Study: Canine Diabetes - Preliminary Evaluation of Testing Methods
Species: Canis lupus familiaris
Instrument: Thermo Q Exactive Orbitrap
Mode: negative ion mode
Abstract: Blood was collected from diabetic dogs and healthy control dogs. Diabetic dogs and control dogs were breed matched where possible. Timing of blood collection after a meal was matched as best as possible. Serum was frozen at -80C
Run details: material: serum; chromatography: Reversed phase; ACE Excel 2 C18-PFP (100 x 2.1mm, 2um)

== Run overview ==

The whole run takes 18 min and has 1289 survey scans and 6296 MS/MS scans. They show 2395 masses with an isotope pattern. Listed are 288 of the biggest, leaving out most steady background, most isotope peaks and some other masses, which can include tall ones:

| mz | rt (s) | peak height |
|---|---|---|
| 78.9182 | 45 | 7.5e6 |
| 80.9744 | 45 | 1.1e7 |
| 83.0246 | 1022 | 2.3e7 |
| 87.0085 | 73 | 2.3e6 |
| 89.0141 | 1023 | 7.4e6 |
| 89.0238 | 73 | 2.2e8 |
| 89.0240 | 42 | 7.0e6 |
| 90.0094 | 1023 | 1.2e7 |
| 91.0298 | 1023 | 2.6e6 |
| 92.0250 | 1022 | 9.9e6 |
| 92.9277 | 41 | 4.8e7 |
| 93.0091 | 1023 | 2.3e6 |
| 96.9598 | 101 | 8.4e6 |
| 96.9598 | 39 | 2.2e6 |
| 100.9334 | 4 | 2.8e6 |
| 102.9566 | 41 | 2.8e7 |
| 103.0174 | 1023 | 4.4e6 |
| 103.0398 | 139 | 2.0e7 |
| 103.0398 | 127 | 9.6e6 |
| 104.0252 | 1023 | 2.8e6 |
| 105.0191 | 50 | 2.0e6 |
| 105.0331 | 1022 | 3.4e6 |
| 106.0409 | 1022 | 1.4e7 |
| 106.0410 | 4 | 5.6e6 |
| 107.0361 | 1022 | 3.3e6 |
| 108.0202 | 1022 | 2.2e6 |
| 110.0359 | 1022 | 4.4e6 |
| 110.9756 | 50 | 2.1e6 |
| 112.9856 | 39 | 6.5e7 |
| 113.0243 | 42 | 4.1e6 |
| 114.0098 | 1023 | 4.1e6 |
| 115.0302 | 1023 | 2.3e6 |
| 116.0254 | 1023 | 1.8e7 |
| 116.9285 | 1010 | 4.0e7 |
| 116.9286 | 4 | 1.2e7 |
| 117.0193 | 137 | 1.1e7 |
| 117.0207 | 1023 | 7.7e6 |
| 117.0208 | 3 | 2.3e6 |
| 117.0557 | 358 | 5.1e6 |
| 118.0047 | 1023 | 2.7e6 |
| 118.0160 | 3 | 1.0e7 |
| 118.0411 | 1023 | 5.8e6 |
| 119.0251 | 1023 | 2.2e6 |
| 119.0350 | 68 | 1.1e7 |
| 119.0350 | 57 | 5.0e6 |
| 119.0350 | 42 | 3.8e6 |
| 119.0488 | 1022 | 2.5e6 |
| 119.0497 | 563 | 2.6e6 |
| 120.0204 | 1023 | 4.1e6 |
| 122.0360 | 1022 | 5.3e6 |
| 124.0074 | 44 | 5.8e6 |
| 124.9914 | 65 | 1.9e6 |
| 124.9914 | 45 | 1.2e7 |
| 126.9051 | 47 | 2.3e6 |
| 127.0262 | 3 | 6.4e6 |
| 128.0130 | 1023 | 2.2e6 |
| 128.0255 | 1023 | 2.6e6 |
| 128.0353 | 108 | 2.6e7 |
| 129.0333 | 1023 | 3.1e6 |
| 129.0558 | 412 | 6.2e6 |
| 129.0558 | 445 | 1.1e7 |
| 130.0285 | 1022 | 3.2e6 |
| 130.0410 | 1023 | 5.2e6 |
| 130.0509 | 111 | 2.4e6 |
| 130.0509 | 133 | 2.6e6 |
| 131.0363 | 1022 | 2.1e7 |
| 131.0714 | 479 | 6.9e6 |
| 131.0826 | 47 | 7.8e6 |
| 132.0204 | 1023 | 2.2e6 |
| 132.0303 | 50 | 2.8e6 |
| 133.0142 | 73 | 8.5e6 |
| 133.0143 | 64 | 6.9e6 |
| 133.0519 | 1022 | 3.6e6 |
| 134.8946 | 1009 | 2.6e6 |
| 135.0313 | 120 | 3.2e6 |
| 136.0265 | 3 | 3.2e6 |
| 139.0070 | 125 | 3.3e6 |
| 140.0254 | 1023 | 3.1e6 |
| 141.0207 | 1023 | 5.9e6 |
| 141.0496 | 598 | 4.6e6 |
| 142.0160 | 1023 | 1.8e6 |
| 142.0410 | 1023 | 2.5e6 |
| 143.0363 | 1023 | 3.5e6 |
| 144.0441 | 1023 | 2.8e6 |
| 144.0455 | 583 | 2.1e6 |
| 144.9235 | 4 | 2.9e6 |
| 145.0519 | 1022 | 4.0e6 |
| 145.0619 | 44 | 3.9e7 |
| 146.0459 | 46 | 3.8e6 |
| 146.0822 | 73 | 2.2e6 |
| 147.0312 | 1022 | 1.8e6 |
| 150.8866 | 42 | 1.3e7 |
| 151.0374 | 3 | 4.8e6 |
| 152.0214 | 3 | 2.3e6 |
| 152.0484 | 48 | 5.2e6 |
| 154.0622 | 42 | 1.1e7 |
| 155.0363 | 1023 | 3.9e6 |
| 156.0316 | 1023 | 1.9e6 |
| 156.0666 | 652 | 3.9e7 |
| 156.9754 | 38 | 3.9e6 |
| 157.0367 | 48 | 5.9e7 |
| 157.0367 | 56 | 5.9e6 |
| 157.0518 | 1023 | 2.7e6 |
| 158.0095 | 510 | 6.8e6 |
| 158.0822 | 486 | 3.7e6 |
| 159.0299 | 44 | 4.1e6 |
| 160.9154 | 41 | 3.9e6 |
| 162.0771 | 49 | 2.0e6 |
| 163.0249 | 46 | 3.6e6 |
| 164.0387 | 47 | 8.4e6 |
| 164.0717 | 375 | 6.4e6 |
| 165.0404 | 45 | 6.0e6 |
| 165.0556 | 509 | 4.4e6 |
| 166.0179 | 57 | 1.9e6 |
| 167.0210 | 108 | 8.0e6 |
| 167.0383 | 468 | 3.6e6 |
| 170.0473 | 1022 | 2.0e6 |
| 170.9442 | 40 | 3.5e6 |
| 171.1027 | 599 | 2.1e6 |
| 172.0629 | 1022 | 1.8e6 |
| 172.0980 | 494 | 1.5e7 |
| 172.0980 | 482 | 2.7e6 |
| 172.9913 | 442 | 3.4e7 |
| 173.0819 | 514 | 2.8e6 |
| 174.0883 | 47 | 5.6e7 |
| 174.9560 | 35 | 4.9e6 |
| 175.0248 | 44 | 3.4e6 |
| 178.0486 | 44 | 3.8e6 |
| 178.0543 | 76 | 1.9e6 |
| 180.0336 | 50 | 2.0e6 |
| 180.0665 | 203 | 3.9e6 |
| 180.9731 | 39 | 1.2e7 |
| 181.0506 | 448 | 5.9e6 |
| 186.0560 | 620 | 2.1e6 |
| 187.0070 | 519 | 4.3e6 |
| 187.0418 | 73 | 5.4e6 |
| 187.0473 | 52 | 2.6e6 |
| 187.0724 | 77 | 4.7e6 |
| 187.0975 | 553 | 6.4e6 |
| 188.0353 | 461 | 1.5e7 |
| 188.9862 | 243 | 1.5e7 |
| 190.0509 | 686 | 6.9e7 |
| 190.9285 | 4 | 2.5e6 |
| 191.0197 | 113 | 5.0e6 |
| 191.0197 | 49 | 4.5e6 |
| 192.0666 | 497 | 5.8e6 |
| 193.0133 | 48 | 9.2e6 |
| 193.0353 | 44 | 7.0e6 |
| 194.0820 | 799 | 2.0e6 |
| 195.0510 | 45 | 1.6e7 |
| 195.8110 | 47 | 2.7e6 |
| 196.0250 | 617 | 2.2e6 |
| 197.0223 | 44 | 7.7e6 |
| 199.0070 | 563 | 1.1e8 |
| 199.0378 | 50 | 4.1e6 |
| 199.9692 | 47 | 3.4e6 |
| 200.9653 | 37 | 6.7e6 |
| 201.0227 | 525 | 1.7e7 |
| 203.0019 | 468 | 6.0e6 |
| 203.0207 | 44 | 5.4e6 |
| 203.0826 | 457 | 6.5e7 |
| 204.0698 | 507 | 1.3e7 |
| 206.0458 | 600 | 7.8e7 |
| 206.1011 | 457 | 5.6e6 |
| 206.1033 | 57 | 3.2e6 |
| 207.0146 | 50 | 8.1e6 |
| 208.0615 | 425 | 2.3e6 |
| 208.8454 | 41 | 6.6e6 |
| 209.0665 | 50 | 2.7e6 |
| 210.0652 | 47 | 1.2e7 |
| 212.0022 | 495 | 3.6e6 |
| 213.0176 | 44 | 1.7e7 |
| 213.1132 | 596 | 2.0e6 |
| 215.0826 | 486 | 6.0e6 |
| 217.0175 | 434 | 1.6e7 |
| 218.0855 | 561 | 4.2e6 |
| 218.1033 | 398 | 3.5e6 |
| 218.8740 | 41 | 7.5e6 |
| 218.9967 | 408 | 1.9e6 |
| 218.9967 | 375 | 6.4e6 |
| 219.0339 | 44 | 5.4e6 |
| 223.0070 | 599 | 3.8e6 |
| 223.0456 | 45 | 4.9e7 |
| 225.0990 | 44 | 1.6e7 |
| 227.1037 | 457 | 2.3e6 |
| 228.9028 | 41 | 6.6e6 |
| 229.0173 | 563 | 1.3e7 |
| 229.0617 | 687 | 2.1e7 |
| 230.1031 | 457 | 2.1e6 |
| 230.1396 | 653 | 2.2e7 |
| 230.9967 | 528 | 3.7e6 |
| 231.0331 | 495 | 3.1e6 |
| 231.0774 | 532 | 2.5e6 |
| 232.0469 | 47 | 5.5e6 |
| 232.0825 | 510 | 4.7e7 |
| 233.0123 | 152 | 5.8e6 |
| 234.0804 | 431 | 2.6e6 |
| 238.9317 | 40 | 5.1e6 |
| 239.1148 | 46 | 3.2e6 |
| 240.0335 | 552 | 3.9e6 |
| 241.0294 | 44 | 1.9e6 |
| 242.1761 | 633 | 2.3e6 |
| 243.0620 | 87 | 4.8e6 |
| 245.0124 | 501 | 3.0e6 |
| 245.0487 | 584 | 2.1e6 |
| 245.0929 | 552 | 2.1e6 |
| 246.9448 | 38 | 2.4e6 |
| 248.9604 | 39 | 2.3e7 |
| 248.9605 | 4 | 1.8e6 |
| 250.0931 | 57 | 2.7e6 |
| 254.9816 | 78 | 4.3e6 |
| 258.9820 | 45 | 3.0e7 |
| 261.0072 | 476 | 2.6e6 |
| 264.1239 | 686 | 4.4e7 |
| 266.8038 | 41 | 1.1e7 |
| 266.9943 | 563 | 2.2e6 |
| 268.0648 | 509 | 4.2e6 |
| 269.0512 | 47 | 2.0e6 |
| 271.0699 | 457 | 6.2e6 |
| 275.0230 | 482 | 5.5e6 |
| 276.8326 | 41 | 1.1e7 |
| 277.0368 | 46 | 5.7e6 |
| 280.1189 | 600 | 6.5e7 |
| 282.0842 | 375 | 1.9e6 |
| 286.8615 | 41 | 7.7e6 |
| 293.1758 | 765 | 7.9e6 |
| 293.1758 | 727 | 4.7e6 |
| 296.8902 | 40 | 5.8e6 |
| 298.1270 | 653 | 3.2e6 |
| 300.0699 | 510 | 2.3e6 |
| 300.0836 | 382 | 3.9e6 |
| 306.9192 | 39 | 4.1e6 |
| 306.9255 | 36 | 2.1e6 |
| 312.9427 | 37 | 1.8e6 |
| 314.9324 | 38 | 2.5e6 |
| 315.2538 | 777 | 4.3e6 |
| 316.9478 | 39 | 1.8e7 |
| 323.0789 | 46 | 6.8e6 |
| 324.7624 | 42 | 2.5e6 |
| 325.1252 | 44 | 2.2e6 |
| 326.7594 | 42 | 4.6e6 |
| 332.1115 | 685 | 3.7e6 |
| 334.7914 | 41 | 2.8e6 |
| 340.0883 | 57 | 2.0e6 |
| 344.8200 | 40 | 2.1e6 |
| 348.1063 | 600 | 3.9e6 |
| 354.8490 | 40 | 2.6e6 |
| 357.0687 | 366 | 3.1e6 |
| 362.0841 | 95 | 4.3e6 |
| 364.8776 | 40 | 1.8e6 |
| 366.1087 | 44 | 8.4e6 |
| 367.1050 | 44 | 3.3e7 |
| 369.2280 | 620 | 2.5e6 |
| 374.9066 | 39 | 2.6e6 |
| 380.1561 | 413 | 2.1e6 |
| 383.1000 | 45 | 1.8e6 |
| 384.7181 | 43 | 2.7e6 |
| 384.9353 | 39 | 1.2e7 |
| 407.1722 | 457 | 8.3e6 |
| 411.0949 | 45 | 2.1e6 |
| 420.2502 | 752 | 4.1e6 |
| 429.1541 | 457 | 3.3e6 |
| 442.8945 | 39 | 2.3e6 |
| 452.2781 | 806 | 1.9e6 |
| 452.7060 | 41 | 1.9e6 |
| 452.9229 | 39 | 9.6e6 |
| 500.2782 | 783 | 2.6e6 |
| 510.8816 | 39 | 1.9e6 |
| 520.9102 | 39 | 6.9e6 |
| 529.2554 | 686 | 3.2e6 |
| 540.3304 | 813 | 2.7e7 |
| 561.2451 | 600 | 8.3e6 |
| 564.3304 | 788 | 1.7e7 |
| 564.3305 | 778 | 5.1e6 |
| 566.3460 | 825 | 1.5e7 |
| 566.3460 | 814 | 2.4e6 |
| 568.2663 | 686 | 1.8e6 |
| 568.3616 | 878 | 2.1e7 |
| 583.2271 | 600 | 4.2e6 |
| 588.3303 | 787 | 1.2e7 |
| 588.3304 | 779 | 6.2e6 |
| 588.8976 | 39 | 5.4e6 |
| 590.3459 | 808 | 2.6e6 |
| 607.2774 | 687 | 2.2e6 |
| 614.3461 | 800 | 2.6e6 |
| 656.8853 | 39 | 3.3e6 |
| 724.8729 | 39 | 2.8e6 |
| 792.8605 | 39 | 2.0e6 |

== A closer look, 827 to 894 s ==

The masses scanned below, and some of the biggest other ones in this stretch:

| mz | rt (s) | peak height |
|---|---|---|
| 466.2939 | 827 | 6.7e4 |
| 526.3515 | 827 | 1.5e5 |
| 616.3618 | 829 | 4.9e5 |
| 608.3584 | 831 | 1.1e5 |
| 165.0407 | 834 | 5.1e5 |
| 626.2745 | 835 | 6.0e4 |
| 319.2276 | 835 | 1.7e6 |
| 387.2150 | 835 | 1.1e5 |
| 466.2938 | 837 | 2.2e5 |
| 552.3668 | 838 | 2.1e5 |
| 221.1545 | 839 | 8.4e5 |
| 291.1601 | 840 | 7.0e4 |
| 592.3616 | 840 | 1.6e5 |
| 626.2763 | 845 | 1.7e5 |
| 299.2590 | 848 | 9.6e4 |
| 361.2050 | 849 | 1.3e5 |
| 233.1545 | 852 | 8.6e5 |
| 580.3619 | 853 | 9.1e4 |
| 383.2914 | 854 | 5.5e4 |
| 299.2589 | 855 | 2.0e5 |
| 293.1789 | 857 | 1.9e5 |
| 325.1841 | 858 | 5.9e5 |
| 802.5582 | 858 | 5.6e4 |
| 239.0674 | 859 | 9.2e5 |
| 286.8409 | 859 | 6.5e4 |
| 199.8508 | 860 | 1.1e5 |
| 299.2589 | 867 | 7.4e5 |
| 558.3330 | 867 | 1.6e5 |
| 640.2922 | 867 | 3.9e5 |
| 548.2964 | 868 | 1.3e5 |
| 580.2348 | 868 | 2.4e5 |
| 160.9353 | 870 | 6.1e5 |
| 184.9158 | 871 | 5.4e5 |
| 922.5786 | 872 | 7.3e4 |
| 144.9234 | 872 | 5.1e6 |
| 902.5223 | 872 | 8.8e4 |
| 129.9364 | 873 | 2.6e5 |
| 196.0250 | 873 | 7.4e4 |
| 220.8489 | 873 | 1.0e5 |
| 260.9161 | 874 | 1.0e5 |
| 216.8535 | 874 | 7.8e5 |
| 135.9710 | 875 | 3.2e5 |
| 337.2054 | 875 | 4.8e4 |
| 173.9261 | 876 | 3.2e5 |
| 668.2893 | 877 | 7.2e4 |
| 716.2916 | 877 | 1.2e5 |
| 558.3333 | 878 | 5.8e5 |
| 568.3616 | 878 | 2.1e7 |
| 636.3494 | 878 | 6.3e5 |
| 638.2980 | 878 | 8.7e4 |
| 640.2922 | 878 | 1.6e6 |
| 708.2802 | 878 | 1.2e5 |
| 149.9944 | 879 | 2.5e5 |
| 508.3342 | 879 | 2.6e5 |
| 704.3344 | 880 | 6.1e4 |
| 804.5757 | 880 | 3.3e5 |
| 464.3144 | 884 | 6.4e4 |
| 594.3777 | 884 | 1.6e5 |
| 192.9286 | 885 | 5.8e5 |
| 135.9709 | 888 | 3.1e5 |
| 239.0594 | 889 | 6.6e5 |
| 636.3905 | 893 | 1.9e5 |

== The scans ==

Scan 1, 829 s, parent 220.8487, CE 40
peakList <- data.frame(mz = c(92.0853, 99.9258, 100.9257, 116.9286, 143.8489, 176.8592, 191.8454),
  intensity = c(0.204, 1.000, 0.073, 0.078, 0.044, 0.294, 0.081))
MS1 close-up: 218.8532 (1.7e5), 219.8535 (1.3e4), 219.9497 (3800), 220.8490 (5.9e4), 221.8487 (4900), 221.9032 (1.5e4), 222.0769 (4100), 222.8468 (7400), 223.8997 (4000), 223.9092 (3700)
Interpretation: Reads as inorganic or metal-containing ion.

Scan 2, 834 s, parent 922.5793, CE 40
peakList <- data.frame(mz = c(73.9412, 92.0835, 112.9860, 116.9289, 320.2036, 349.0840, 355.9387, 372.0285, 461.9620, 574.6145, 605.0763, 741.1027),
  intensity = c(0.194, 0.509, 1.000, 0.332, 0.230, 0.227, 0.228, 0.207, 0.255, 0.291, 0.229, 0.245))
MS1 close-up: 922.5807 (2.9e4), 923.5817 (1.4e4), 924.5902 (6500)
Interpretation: Ion formula probably C48H86NNaO12P-. Another ion of the same compound would help confirm this.

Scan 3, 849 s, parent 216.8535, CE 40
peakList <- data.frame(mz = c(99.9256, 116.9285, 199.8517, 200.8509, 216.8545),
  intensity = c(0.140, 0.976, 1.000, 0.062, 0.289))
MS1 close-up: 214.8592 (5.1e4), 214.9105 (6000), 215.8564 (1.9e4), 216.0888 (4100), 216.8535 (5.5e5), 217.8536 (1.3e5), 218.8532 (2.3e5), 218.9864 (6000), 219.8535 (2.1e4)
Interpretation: Reads as inorganic or metal-containing ion.

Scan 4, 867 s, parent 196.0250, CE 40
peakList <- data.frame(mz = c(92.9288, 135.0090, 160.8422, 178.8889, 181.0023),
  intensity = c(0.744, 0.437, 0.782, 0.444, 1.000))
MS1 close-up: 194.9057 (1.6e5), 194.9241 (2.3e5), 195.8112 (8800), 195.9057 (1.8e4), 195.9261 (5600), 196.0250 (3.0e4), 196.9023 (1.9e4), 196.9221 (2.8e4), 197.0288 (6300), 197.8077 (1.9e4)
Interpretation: C8H6NO5-; most likely C8H7NO5 as [M-H]-. No structure assigned. The spectrum may be mixed.

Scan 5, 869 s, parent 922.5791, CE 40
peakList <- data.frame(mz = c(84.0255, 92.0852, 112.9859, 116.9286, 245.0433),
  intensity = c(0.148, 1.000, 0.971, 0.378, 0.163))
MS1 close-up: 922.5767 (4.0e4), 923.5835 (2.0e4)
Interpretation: Ion formula probably C48H86NNaO12P-. Another ion of the same compound would help confirm this. Much of the strong signal is not assigned to this ion.

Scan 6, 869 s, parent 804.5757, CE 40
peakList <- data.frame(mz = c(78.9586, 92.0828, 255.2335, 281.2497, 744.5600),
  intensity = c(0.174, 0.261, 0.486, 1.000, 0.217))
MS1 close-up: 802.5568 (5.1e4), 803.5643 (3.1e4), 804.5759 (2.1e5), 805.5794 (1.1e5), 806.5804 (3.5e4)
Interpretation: Probably PC 34:1, C42H82NO8P, as [M+HCOO]-.
Assigned peaks: m/z 281.2497 C18H33O2-; m/z 255.2335 C16H31O2-; m/z 78.9586 O3P-

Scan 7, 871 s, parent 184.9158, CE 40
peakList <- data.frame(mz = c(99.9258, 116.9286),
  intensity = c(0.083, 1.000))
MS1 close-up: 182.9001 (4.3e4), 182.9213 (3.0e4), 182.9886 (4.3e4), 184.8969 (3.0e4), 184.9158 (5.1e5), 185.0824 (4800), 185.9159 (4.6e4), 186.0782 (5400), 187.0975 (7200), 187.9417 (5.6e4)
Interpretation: Reads as inorganic or metal-containing ion.

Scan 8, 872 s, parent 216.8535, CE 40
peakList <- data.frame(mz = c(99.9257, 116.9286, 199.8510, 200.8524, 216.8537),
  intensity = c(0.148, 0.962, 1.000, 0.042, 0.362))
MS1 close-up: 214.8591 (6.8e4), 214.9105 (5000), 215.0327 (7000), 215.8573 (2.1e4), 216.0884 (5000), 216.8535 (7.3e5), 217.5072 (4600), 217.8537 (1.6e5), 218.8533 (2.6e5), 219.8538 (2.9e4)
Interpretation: Reads as inorganic or metal-containing ion.

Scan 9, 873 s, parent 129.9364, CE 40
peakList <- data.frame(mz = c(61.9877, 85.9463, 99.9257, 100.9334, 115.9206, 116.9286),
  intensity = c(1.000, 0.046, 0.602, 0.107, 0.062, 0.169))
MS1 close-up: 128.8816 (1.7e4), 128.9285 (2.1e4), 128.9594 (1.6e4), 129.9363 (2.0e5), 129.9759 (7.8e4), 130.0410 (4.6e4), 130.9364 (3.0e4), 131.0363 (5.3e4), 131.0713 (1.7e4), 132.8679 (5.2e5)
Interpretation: Reads as inorganic or metal-containing ion.

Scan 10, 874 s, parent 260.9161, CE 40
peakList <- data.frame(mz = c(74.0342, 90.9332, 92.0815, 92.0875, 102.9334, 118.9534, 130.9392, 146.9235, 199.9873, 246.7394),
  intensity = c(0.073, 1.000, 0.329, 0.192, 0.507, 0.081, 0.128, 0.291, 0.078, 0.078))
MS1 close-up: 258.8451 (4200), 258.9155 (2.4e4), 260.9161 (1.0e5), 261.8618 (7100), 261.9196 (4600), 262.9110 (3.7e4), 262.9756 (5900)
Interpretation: Reads as inorganic or metal-containing ion.

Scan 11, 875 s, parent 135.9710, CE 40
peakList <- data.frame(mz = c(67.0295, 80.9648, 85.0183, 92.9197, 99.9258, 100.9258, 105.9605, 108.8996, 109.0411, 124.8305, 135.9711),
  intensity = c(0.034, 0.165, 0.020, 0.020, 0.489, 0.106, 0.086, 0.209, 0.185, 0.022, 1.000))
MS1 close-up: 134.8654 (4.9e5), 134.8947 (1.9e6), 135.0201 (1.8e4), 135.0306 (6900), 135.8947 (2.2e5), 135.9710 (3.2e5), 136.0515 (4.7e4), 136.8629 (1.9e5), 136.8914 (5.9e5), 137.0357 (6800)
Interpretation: C2H2NO4S-; most likely C2H3NO4S as [M-H]-. No structure assigned.

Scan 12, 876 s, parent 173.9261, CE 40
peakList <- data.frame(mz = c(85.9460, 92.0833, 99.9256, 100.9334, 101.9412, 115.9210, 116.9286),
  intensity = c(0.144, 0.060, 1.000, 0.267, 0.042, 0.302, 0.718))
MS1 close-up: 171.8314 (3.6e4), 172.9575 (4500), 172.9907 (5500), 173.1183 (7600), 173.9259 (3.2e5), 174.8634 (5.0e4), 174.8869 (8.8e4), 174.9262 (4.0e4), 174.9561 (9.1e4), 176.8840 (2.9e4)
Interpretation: Reads as inorganic or metal-containing ion.

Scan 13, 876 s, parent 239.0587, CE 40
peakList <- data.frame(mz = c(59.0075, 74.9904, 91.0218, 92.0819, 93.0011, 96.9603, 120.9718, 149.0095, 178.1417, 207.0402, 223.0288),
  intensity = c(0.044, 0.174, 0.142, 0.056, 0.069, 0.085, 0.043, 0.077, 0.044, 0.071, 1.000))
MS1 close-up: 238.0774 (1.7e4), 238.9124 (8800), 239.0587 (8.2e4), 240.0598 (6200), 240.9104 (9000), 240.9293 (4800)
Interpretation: Candidate ion formulas, none certain: C8H15O6S- 0.15.

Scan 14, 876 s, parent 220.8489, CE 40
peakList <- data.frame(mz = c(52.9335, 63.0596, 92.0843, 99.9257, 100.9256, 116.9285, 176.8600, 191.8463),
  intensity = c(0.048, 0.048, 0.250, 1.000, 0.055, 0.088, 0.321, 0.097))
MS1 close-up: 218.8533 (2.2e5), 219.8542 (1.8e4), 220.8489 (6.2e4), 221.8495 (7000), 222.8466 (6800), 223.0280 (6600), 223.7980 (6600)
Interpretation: Reads as inorganic or metal-containing ion.

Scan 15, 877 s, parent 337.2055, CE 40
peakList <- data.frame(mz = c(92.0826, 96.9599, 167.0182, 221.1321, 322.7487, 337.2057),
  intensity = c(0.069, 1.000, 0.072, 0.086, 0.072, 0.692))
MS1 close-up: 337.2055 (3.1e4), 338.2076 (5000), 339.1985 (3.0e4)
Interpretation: Candidate ion formulas, none certain: C16H33O5S- 0.10.

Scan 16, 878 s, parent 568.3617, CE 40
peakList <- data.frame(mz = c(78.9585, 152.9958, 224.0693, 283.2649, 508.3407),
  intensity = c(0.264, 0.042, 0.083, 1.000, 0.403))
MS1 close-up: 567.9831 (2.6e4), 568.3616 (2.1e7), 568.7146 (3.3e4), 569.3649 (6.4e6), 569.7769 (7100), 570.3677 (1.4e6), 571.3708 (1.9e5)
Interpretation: Fragments are those of a lysophosphatidylcholine. Mass fits LPC 18:0, C26H54NO7P, as [M+HCOO]-. The spectrum gives chain length, not branching or attachment site.
Assigned peaks: m/z 508.3407 C25H51NO7P- loss of C2H4O2; m/z 283.2649 C18H35O2-; m/z 224.0693 C7H15NO5P-; m/z 152.9958 C3H6O5P-; m/z 78.9585 O3P-

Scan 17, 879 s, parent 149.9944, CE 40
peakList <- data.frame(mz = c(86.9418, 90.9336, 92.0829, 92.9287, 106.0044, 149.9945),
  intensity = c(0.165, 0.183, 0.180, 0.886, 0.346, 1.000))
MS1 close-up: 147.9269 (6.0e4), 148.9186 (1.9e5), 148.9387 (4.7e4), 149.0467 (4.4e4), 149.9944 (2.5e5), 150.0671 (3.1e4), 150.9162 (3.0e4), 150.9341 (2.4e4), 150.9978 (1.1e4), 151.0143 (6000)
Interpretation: Reads as inorganic or metal-containing ion. A better scan would help confirm this.

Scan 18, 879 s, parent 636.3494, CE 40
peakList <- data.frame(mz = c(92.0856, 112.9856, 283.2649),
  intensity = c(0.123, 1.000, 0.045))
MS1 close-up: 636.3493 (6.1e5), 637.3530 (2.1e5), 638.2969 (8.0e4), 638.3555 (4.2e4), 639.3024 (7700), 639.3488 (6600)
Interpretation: Elutes with scan 16, and the two masses fit one molecule, C26H54NO7P, as [M+HCOO]- there and [M+HCOO+HCOONa]- here. So this ion is probably C28H56NNaO11P-.
Assigned peaks: m/z 283.2649 C18H35O2-; m/z 112.9856 C2H2NaO4-

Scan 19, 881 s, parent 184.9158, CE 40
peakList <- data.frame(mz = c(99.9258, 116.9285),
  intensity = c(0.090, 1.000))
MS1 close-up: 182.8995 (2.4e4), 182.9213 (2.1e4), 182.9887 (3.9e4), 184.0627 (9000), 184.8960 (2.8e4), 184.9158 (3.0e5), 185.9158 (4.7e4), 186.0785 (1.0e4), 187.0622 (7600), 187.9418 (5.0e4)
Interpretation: Reads as inorganic or metal-containing ion.

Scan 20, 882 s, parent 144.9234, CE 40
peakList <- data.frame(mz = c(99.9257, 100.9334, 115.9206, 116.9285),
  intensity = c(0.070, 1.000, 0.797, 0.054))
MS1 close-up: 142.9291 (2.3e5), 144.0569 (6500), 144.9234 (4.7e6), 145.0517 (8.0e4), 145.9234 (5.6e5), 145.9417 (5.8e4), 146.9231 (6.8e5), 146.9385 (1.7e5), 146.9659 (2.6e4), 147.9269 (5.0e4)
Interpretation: Reads as inorganic or metal-containing ion.

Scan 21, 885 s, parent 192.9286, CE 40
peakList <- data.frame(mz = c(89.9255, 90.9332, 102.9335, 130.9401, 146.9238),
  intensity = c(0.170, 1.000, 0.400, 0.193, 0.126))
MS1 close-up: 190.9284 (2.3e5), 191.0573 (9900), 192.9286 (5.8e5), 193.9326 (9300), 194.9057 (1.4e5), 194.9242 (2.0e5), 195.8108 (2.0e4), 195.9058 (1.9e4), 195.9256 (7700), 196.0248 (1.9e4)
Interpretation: Reads as inorganic or metal-containing ion.

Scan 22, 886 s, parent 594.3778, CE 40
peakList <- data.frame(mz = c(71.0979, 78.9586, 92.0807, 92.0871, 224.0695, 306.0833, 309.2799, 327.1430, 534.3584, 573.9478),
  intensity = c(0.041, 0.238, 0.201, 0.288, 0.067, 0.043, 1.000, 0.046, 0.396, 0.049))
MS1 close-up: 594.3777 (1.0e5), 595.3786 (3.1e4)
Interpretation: [M+HCOO]- of LPC 20:1, C28H56NO7P (rule-based lipid annotation). The chain is known only by its carbons and double bonds.
Assigned peaks: m/z 309.2799 C20H37O2-; m/z 224.0695 C7H15NO5P-; m/z 78.9586 O3P-

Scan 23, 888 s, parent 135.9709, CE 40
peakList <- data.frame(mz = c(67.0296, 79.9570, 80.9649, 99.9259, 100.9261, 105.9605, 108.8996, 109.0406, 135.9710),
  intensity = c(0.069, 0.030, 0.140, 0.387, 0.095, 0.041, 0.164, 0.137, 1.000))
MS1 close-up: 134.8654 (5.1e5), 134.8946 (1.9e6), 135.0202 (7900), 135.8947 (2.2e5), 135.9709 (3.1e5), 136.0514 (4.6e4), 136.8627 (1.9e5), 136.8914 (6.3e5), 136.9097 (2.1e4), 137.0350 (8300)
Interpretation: C2H2NO4S-; most likely C2H3NO4S as [M-H]-. No structure assigned.

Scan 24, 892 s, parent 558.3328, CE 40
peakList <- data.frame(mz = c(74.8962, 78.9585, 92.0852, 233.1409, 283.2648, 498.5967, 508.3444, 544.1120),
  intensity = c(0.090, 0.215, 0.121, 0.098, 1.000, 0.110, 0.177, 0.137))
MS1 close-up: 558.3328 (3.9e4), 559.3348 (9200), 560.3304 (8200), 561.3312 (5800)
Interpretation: This mass peaks at the same time as that of scan 16, and the two masses fit one molecule, C26H54NO7P, as [M+HCOO]- there and [M+Cl]- here. Probably LPC 18:0, C26H54NO7P, as [M+Cl]-. A better scan would help confirm this.
Assigned peaks: m/z 283.2648 C18H35O2-

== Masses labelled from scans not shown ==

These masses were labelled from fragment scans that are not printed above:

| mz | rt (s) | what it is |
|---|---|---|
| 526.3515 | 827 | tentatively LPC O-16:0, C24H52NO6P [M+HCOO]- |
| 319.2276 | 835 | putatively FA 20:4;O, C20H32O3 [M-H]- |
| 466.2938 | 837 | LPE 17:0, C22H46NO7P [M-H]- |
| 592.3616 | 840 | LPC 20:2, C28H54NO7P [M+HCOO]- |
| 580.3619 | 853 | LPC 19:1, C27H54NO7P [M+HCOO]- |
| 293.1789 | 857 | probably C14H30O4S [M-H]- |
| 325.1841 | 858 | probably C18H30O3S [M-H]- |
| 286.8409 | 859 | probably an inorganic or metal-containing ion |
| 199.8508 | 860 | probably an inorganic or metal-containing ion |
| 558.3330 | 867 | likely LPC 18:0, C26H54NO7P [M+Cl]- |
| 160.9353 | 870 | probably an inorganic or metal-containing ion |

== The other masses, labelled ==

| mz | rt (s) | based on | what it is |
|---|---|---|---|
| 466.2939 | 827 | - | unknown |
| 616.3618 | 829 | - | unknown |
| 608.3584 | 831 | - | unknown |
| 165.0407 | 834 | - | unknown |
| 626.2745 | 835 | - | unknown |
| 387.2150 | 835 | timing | probably [M-H+HCOONa]- of the molecule that gives 319.2276 (putatively FA 20:4;O) |
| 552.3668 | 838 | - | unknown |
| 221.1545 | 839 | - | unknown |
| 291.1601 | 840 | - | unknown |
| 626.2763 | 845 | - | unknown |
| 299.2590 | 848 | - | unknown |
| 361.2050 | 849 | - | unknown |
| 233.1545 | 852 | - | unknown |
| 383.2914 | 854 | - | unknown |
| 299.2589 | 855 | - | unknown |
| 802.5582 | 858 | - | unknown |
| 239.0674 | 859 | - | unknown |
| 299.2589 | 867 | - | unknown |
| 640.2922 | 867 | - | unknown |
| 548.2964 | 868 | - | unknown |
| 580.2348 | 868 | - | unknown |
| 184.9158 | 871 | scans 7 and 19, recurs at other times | probably an inorganic or metal-containing ion (perhaps background, or a peak's tail) |
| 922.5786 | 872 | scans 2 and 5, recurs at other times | tentatively C48H86NNaO12P- (perhaps background, or a peak's tail) |
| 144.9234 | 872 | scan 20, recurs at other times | probably an inorganic or metal-containing ion (perhaps background, or a peak's tail) |
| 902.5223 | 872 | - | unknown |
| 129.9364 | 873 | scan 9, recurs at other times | probably an inorganic or metal-containing ion (perhaps background, or a peak's tail) |
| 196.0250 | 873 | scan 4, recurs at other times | probably C8H7NO5 [M-H]- (the spectrum may be mixed) (perhaps background, or a peak's tail) |
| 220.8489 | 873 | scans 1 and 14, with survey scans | probably an isotope peak of 218.8533 |
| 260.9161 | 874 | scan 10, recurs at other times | probably an inorganic or metal-containing ion (perhaps background, or a peak's tail) |
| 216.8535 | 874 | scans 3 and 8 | probably an inorganic or metal-containing ion |
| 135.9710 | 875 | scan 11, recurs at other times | probably C2H3NO4S [M-H]- (perhaps background, or a peak's tail) |
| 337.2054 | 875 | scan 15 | unknown |
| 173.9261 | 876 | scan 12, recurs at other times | probably an inorganic or metal-containing ion (perhaps background, or a peak's tail) |
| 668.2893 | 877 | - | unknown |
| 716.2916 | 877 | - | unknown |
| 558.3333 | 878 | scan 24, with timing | probably [M+Cl]- of the molecule that gives 568.3616 (LPC 18:0) |
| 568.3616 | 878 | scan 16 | LPC 18:0, C26H54NO7P [M+HCOO]- |
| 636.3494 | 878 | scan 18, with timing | probably [M+HCOO+HCOONa]- of the molecule that gives 568.3616 (LPC 18:0) |
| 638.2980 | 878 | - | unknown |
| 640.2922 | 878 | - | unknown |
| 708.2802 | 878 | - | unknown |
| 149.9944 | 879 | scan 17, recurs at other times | probably an inorganic or metal-containing ion (perhaps background, or a peak's tail) |
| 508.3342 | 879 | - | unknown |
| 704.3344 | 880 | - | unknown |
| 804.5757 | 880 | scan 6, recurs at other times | likely PC 34:1, C42H82NO8P [M+HCOO]- (perhaps background, or a peak's tail) |
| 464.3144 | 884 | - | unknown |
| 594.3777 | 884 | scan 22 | LPC 20:1, C28H56NO7P [M+HCOO]- |
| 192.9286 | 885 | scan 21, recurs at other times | probably an inorganic or metal-containing ion (perhaps background, or a peak's tail) |
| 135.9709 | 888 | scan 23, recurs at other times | probably C2H3NO4S [M-H]- (perhaps background, or a peak's tail) |
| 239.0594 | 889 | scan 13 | unknown |
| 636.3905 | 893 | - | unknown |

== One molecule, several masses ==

- At 835 s, 2 masses probably come from one molecule, putatively FA 20:4;O (C20H32O3): 319.2276 [M-H]- and 387.2150 [M-H+HCOONa]-.
- At 878 s, 3 masses probably come from one molecule, LPC 18:0 (C26H54NO7P): 568.3616 [M+HCOO]-, 558.3333 [M+Cl]- and 636.3494 [M+HCOO+HCOONa]-.